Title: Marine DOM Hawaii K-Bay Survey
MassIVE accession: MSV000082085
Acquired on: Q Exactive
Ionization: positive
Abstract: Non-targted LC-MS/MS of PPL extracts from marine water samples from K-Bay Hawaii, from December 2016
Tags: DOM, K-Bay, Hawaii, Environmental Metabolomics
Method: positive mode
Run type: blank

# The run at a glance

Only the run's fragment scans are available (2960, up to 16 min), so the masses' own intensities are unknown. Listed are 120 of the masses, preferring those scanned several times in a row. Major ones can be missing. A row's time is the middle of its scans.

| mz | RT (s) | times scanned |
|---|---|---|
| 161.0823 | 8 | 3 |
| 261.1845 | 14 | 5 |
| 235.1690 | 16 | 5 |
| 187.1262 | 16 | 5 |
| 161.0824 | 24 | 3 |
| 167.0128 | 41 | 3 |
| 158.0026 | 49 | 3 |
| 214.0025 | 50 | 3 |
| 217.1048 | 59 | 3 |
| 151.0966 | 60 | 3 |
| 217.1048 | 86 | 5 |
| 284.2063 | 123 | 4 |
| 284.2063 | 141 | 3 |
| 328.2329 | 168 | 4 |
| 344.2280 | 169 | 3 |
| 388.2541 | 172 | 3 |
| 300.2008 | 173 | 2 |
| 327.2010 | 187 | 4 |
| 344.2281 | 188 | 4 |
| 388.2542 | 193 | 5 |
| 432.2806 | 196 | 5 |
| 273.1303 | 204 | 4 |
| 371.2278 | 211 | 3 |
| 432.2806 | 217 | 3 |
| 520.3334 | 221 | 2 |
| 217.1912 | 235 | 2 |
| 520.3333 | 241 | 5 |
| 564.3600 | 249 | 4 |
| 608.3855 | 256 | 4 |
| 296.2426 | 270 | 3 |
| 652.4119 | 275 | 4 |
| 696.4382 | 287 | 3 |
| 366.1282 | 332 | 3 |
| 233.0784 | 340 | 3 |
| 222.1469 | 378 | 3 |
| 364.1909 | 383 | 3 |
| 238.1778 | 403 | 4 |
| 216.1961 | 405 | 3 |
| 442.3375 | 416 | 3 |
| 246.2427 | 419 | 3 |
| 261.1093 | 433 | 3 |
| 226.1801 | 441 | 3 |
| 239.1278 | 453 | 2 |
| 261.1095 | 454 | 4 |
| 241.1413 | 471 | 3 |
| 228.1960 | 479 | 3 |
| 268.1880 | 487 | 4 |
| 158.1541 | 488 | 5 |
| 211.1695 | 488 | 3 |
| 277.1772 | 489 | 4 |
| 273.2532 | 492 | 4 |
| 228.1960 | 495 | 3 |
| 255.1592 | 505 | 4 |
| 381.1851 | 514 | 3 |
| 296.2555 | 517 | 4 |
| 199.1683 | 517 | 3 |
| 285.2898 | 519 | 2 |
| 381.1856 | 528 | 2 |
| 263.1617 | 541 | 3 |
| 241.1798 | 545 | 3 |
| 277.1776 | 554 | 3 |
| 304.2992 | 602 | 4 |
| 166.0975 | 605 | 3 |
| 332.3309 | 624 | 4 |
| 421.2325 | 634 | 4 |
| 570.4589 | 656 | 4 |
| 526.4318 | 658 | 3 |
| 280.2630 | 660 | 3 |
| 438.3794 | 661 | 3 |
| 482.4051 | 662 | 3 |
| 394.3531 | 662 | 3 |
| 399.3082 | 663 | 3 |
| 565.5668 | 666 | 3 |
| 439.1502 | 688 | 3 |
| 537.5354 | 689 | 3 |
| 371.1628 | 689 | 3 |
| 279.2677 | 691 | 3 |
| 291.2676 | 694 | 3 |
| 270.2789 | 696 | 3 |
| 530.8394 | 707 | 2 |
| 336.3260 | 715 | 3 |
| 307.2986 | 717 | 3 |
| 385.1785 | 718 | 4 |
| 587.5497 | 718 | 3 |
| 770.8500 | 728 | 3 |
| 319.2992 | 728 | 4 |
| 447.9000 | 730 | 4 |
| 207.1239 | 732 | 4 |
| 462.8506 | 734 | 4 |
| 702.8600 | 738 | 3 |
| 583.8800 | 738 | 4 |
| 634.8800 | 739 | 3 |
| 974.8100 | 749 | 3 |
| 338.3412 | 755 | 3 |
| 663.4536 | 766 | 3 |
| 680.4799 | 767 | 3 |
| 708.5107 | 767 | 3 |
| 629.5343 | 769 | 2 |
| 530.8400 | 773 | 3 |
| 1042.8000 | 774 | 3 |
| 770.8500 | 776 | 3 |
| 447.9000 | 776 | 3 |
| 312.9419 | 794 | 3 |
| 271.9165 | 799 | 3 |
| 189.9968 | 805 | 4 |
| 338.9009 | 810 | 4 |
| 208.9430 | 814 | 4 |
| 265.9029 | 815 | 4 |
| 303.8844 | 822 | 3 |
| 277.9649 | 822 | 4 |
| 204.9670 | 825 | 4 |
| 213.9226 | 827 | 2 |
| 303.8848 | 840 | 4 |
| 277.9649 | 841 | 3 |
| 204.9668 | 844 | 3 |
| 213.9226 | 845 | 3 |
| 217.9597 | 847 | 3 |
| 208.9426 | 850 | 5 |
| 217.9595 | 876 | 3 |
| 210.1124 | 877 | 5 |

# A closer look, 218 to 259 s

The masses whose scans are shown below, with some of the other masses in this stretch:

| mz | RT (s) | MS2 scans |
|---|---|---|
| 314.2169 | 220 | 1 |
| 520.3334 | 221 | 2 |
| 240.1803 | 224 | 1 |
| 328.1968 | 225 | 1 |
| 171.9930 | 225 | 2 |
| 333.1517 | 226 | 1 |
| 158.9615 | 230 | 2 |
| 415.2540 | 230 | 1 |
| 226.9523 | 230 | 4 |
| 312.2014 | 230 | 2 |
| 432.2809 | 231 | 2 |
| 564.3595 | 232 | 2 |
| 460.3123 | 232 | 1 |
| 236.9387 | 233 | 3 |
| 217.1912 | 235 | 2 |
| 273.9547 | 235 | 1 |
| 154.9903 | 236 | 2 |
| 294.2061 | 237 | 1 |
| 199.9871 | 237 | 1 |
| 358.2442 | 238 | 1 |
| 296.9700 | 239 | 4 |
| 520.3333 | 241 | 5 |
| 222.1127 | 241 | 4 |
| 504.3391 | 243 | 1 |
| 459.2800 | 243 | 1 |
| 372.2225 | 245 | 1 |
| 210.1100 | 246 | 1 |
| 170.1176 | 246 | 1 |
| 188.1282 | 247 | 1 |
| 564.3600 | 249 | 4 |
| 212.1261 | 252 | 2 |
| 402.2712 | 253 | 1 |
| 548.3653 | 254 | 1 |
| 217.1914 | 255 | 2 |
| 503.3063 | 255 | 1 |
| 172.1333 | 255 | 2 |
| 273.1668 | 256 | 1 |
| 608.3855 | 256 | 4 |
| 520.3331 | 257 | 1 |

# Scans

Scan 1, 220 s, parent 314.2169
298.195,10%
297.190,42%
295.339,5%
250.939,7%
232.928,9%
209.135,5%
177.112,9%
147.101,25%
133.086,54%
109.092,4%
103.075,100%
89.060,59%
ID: Likely hexaethylene glycol monomethyl ether, COCCOCCOCCOCCOCCOCCO (C13H28O7, [M+NH4]+). Class: Organooxygen compounds.
Possible structures for C13H28O7 [M+NH4]+ (probability): hexaethylene glycol monomethyl ether, COCCOCCOCCOCCOCCOCCO, p=0.80; none of these, p=0.20
Assigned peaks: m/z 89.060 C4H9O2+; m/z 103.075 C5H11O2+ (piece *CCOCCOC); m/z 133.086 C6H13O3+; m/z 147.101 C7H15O3+ (piece *CCOCCOCCOC); m/z 297.190 C13H29O7+ loss of NH3

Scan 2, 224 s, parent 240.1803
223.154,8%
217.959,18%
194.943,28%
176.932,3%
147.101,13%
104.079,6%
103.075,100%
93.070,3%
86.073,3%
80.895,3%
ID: Best structure, with high confidence: Tetraglyme, COCCOCCOCCOCCOC (C10H22O5, [M+NH4]+). Class: Organooxygen compounds.
Possible structures for C10H22O5 [M+NH4]+ (probability): Tetraglyme, COCCOCCOCCOCCOC, p=0.92; none of these, p=0.08
Assigned peaks: m/z 103.075 C5H11O2+ (piece *CCOCCOC); m/z 147.101 C7H15O3+ (piece *CCOCCOCCOC); m/z 223.154 C10H23O5+ loss of NH3

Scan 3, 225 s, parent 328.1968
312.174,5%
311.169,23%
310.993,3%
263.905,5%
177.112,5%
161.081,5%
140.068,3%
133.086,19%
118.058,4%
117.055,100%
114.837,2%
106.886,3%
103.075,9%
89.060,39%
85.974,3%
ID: Likely COC(=O)COCCOCCOCCOCCOCCO (C13H26O8, [M+NH4]+). Class: Carboxylic acids and derivatives.
Possible structures for C13H26O8 [M+NH4]+ (probability): COC(=O)COCCOCCOCCOCCOCCO, p=0.71; none of these, p=0.29
Assigned peaks: m/z 89.060 C4H9O2+ (piece *CCOCCO); m/z 103.075 C5H11O2+; m/z 117.055 C5H9O3+; m/z 133.086 C6H13O3+ (piece *CCOCCOCCO); m/z 161.081 C7H13O4+; m/z 177.112 C8H17O4+ (piece *CCOCCOCCOCCO); m/z 311.169 C13H27O8+ loss of NH3

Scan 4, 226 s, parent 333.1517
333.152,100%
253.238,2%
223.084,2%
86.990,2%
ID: Comes out with scan 3, and together they fit one molecule, C13H26O8, as [M+NH4]+ there and [M+Na]+ here. That would make the ion C13H26NaO8+.

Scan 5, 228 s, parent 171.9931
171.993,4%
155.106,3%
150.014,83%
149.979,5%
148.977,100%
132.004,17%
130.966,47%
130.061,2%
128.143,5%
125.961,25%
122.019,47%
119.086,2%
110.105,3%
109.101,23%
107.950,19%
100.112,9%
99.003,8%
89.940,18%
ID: Reads as inorganic or metal-containing ion.

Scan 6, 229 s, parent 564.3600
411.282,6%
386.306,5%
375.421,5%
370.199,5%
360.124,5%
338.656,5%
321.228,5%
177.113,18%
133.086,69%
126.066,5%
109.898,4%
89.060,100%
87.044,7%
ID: Best structure, with high confidence: dodecaethylene glycol, OCCOCCOCCOCCOCCOCCOCCOCCOCCOCCOCCOCCO (C24H50O13, [M+NH4]+). Class: Organooxygen compounds.
Possible structures for C24H50O13 [M+NH4]+ (probability): dodecaethylene glycol, OCCOCCOCCOCCOCCOCCOCCOCCOCCOCCOCCOCCO, p=0.94; none of these, p=0.06
Assigned peaks: m/z 87.044 C4H7O2+; m/z 89.060 C4H9O2+ (piece *CCOCCO); m/z 133.086 C6H13O3+ (piece *CCOCCOCCO); m/z 177.113 C8H17O4+ (piece *CCOCCOCCOCCO)

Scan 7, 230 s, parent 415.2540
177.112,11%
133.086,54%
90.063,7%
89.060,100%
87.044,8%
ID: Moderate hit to Nonaethylene glycol, C(COCCOCCOCCOCCOCCOCCOCCO)OCCO; C18H38O10 as [M+H]+. The formula is firmer than the structure. Belongs to Organic oxygen compounds / Organooxygen compounds.
Assigned peaks: m/z 87.044 C4H7O2+; m/z 89.060 C4H9O2+; m/z 133.086 C6H13O3+; m/z 177.112 C8H17O4+

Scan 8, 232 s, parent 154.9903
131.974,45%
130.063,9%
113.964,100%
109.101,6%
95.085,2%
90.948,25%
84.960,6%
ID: Reads as inorganic or metal-containing ion.

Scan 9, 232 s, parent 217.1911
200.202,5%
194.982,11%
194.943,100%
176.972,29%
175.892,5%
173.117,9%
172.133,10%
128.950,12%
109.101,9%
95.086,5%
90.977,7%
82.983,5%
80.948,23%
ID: Neutral losses: C2H7N to 172.133. Small ions: 109.101 C8H13+, 95.086 C7H11+.

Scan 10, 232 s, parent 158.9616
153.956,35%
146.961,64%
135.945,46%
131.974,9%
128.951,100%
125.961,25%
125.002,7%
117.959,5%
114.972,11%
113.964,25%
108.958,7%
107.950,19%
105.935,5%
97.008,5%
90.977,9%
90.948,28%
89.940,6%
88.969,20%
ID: Reads as salt cluster ion.

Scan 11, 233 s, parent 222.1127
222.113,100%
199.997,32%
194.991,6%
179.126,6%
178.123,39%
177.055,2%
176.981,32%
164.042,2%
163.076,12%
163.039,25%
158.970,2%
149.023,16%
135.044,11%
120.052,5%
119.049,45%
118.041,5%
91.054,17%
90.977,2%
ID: Tentative composition C12H16NO3+.
Assigned peaks: m/z 91.054 C7H7+; m/z 118.041 C8H6O+•; m/z 119.049 C8H7O+; m/z 135.044 C8H7O2+ loss of C4H9NO; m/z 149.023 C8H5O3+ loss of C4H11N; m/z 163.039 C9H7O3+ loss of C3H9N; m/z 163.076 C10H11O2+ loss of C2H5NO; m/z 177.055 C10H9O3+ loss of C2H7N; m/z 178.123 C11H16NO+ loss of CO2; m/z 222.113 precursor

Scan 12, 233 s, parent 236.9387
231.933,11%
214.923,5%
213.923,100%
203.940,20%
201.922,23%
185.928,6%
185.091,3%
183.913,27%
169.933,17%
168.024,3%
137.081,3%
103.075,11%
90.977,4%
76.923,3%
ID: Reads as inorganic or metal-containing ion.

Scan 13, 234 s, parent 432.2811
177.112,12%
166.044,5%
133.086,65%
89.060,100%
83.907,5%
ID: Comes out with scan 7, and together they fit one molecule, C18H38O10, as [M+H]+ there and [M+NH4]+ here. Likely Nonaethylene glycol, OCCOCCOCCOCCOCCOCCOCCOCCOCCO (C18H38O10, [M+NH4]+). Class: Organooxygen compounds.
Possible structures for C18H38O10 [M+NH4]+ (probability): Nonaethylene glycol, OCCOCCOCCOCCOCCOCCOCCOCCOCCO, p=0.86; none of these, p=0.14
Assigned peaks: m/z 89.060 C4H9O2+ (piece *CCOCCO); m/z 133.086 C6H13O3+ (piece *CCOCCOCCO); m/z 177.112 C8H17O4+ (piece *CCOCCOCCOCCO)

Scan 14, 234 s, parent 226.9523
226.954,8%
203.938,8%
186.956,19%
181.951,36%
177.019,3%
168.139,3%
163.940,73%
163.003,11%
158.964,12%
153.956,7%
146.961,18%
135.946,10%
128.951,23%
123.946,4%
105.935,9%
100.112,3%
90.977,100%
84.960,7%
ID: Reads as salt cluster ion.

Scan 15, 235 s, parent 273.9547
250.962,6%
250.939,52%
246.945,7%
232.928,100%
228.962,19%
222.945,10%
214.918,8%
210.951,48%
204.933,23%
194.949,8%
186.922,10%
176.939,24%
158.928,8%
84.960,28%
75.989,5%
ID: Reads as inorganic or metal-containing ion.

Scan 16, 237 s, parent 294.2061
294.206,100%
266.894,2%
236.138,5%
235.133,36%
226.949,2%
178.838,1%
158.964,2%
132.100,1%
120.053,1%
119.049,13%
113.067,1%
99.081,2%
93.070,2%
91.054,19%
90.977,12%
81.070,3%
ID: Ion formula C17H28NO3+; adduct and structure open.
Assigned peaks: m/z 81.070 C6H9+; m/z 91.054 C7H7+; m/z 93.070 C7H9+; m/z 99.081 C6H11O+; m/z 119.049 C8H7O+; m/z 235.133 C14H19O3+ loss of C3H9N; m/z 294.206 precursor

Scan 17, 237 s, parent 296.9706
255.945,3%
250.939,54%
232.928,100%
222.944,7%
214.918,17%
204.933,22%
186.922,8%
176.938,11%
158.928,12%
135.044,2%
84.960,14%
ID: Reads as inorganic or metal-containing ion.

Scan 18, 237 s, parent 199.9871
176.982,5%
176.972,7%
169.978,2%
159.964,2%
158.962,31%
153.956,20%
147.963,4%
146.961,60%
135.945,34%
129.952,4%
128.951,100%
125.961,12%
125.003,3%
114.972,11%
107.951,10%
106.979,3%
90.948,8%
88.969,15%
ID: Reads as inorganic or metal-containing ion.

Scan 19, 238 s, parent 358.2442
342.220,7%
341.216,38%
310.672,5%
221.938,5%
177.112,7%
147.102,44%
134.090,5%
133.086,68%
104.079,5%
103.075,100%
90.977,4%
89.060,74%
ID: Likely COCCOCCOCCOCCOCCOCCOCCO (C15H32O8, [M+NH4]+). Class: Organooxygen compounds.
Possible structures for C15H32O8 [M+NH4]+ (probability): COCCOCCOCCOCCOCCOCCOCCO, p=0.76; none of these, p=0.24
Assigned peaks: m/z 89.060 C4H9O2+; m/z 103.075 C5H11O2+ (piece *CCOCCOC); m/z 133.086 C6H13O3+; m/z 147.102 C7H15O3+ (piece *CCOCCOCCOC); m/z 177.112 C8H17O4+; m/z 341.216 C15H33O8+ loss of NH3

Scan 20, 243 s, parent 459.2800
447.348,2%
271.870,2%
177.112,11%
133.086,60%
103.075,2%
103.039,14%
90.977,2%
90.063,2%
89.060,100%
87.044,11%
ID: Best structure, with high confidence: decaethylene glycol, OCCOCCOCCOCCOCCOCCOCCOCCOCCOCCO (C20H42O11, [M+H]+). Class: Organooxygen compounds.
Possible structures for C20H42O11 [M+H]+ (probability): decaethylene glycol, OCCOCCOCCOCCOCCOCCOCCOCCOCCOCCO, p=0.90; none of these, p=0.10
Assigned peaks: m/z 87.044 C4H7O2+; m/z 89.060 C4H9O2+ (piece *CCOCCO); m/z 103.039 C4H7O3+; m/z 133.086 C6H13O3+ (piece *CCOCCOCCO); m/z 177.112 C8H17O4+ (piece *CCOCCOCCOCCO)

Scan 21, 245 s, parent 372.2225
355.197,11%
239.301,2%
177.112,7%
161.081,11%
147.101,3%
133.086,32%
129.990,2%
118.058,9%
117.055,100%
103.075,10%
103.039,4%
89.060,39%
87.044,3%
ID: Likely COC(=O)COCCOCCOCCOCCOCCOCCO (C15H30O9, [M+NH4]+). Class: Carboxylic acids and derivatives.
Possible structures for C15H30O9 [M+NH4]+ (probability): COC(=O)COCCOCCOCCOCCOCCOCCO, p=0.73; O=C(O)CCOCCOCCOCCOCCOCCOCCO, p=0.05; none of these, p=0.22
Assigned peaks: m/z 89.060 C4H9O2+ (piece *CCOCCO); m/z 103.075 C5H11O2+; m/z 117.055 C5H9O3+; m/z 133.086 C6H13O3+ (piece *CCOCCOCCO); m/z 161.081 C7H13O4+; m/z 177.112 C8H17O4+ (piece *CCOCCOCCOCCO); m/z 355.197 C15H31O9+ loss of NH3

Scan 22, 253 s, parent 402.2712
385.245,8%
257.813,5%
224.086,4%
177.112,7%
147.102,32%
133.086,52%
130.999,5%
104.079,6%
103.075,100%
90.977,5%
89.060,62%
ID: Likely COCCOCCOCCOCCOCCOCCOCCOCCO (C17H36O9, [M+NH4]+). Class: Organooxygen compounds.
Possible structures for C17H36O9 [M+NH4]+ (probability): COCCOCCOCCOCCOCCOCCOCCOCCO, p=0.76; none of these, p=0.24
Assigned peaks: m/z 89.060 C4H9O2+; m/z 103.075 C5H11O2+ (piece *CCOCCOC); m/z 133.086 C6H13O3+; m/z 147.102 C7H15O3+ (piece *CCOCCOCCOC); m/z 177.112 C8H17O4+; m/z 385.245 C17H37O9+ loss of NH3

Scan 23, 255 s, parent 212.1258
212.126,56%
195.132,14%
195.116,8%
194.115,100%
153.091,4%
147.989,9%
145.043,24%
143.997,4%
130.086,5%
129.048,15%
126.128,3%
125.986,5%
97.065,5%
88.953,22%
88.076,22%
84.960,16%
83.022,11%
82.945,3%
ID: Neutral losses: H2O to 194.115. Small ions: 88.076 C4H10NO+. Formula candidates: C9H19NNaO3+, score 0.10.

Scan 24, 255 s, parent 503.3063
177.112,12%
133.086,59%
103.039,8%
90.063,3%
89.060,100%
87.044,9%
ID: Putatively undecaethylene glycol (C22H46O12, [M+H]+): OCCOCCOCCOCCOCCOCCOCCOCCOCCOCCOCCO Stereochemistry is not determined. (Organooxygen compounds).
Assigned peaks: m/z 87.044 C4H7O2+; m/z 89.060 C4H9O2+ (piece *CCOCCO); m/z 133.086 C6H13O3+ (piece *CCOCCOCCO); m/z 177.112 C8H17O4+ (piece *CCOCCOCCOCCO)

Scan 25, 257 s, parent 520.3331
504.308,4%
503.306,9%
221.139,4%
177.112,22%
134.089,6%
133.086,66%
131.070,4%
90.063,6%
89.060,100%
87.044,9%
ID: Elutes with scan 24, and the two masses fit one molecule, C22H46O12, as [M+H]+ there and [M+NH4]+ here. undecaethylene glycol, C22H46O12, [M+NH4]+, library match (level 2). SMILES C(COCCO)OCCOCCOCCOCCOCCOCCOCCOCCOCCO Isomers are not excluded. Class: Organic oxygen compounds / Organooxygen compounds.
Assigned peaks: m/z 87.044 C4H7O2+; m/z 89.060 C4H9O2+ (piece *CCOCCO); m/z 131.070 C6H11O3+; m/z 133.086 C6H13O3+ (piece *CCOCCOCCO); m/z 177.112 C8H17O4+ (piece *CCOCCOCCOCCO); m/z 221.139 C10H21O5+ (piece *CCOCCOCCOCCOCCO); m/z 503.306 C22H47O12+ loss of NH3

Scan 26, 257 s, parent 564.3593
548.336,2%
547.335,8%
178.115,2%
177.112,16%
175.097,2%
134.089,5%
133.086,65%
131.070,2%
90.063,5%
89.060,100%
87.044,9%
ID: Putatively dodecaethylene glycol (C24H50O13, [M+NH4]+): OCCOCCOCCOCCOCCOCCOCCOCCOCCOCCOCCOCCO Regioisomers cannot be ruled out by MS2. (Organic oxygen compounds / Organooxygen compounds).
Assigned peaks: m/z 87.044 C4H7O2+; m/z 89.060 C4H9O2+ (piece *CCOCCO); m/z 131.070 C6H11O3+; m/z 133.086 C6H13O3+ (piece *CCOCCOCCO); m/z 175.097 C8H15O4+; m/z 177.112 C8H17O4+ (piece *CCOCCOCCOCCO); m/z 547.335 C24H51O13+ loss of NH3

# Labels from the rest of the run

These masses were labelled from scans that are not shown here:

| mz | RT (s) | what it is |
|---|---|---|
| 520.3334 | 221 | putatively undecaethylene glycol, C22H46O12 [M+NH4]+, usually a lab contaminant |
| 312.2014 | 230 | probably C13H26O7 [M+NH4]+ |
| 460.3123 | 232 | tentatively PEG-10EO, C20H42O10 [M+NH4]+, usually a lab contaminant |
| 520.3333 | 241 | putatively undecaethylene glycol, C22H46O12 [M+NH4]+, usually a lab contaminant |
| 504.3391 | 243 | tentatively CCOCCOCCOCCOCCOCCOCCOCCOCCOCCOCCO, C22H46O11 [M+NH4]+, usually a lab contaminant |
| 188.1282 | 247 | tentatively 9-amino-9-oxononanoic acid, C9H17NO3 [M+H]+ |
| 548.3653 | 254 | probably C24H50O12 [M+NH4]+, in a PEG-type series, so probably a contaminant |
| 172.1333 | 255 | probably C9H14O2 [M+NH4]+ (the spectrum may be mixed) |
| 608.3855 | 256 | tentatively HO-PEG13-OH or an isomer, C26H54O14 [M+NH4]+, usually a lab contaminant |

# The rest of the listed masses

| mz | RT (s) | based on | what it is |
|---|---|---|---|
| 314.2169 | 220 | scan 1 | likely hexaethylene glycol monomethyl ether, C13H28O7 [M+NH4]+, usually a lab contaminant |
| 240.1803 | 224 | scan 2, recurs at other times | Tetraglyme, C10H22O5 [M+NH4]+, usually a lab contaminant (perhaps background, or a peak's tail) |
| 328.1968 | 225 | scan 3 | likely COC(=O)COCCOCCOCCOCCOCCO, C13H26O8 [M+NH4]+, usually a lab contaminant |
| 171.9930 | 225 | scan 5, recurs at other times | probably an inorganic or metal-containing ion (perhaps background, or a peak's tail) |
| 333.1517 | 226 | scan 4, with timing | probably [M+Na]+ of the molecule that gives 328.1968 (likely COC(=O)COCCOCCOCCOCCOCCO), usually a lab contaminant |
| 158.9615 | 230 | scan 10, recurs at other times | probably a salt cluster ion (perhaps background, or a peak's tail) |
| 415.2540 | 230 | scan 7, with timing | probably [M+H]+ of the molecule that gives 432.2809 (likely Nonaethylene glycol), usually a lab contaminant |
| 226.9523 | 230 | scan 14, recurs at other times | probably a salt cluster ion (perhaps background, or a peak's tail) |
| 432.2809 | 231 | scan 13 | likely Nonaethylene glycol, C18H38O10 [M+NH4]+, usually a lab contaminant |
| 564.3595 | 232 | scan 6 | dodecaethylene glycol, C24H50O13 [M+NH4]+, usually a lab contaminant |
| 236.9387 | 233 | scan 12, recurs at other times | probably an inorganic or metal-containing ion (perhaps background, or a peak's tail) |
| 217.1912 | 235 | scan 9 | unassigned |
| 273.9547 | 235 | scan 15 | probably an inorganic or metal-containing ion |
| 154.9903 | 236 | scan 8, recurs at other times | probably an inorganic or metal-containing ion (perhaps background, or a peak's tail) |
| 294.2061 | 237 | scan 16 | C17H28NO3+ |
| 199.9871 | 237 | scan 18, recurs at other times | probably an inorganic or metal-containing ion (perhaps background, or a peak's tail) |
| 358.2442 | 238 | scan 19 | likely COCCOCCOCCOCCOCCOCCOCCO, C15H32O8 [M+NH4]+, usually a lab contaminant |
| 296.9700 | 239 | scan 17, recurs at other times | probably an inorganic or metal-containing ion (perhaps background, or a peak's tail) |
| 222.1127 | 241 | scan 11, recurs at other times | tentatively C12H16NO3+ (perhaps background, or a peak's tail) |
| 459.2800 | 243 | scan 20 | decaethylene glycol, C20H42O11 [M+H]+, usually a lab contaminant |
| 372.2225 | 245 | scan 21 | likely COC(=O)COCCOCCOCCOCCOCCOCCO, C15H30O9 [M+NH4]+, usually a lab contaminant |
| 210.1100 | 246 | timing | probably [M+Na]+ of the molecule that gives 188.1282 (tentatively 9-amino-9-oxononanoic acid) |
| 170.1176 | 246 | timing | probably [M+H-H2O]+ of the molecule that gives 188.1282 (tentatively 9-amino-9-oxononanoic acid) |
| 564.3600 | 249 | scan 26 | putatively dodecaethylene glycol, C24H50O13 [M+NH4]+, usually a lab contaminant |
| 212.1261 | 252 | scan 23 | unassigned |
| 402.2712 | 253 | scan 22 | likely COCCOCCOCCOCCOCCOCCOCCOCCO, C17H36O9 [M+NH4]+, usually a lab contaminant |
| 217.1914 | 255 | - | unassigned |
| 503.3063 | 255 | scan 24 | putatively undecaethylene glycol, C22H46O12 [M+H]+, usually a lab contaminant |
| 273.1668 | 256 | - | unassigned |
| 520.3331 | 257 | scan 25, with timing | probably [M+NH4]+ of the molecule that gives 503.3063 (putatively undecaethylene glycol), usually a lab contaminant |

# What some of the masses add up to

- At 225 s, 2 masses probably come from one molecule, likely COC(=O)COCCOCCOCCOCCOCCO (C13H26O8), usually a lab contaminant: 328.1968 [M+NH4]+ and 333.1517 [M+Na]+.
- At 231 s, 2 masses probably come from one molecule, likely Nonaethylene glycol (C18H38O10), usually a lab contaminant: 432.2809 [M+NH4]+ and 415.2540 [M+H]+.
- At 247 s, 3 masses probably come from one molecule, tentatively 9-amino-9-oxononanoic acid (C9H17NO3): 188.1282 [M+H]+, 210.1100 [M+Na]+ and 170.1176 [M+H-H2O]+.
- At 255 s, 2 masses probably come from one molecule, putatively undecaethylene glycol (C22H46O12), usually a lab contaminant: 503.3063 [M+H]+ and 520.3331 [M+NH4]+.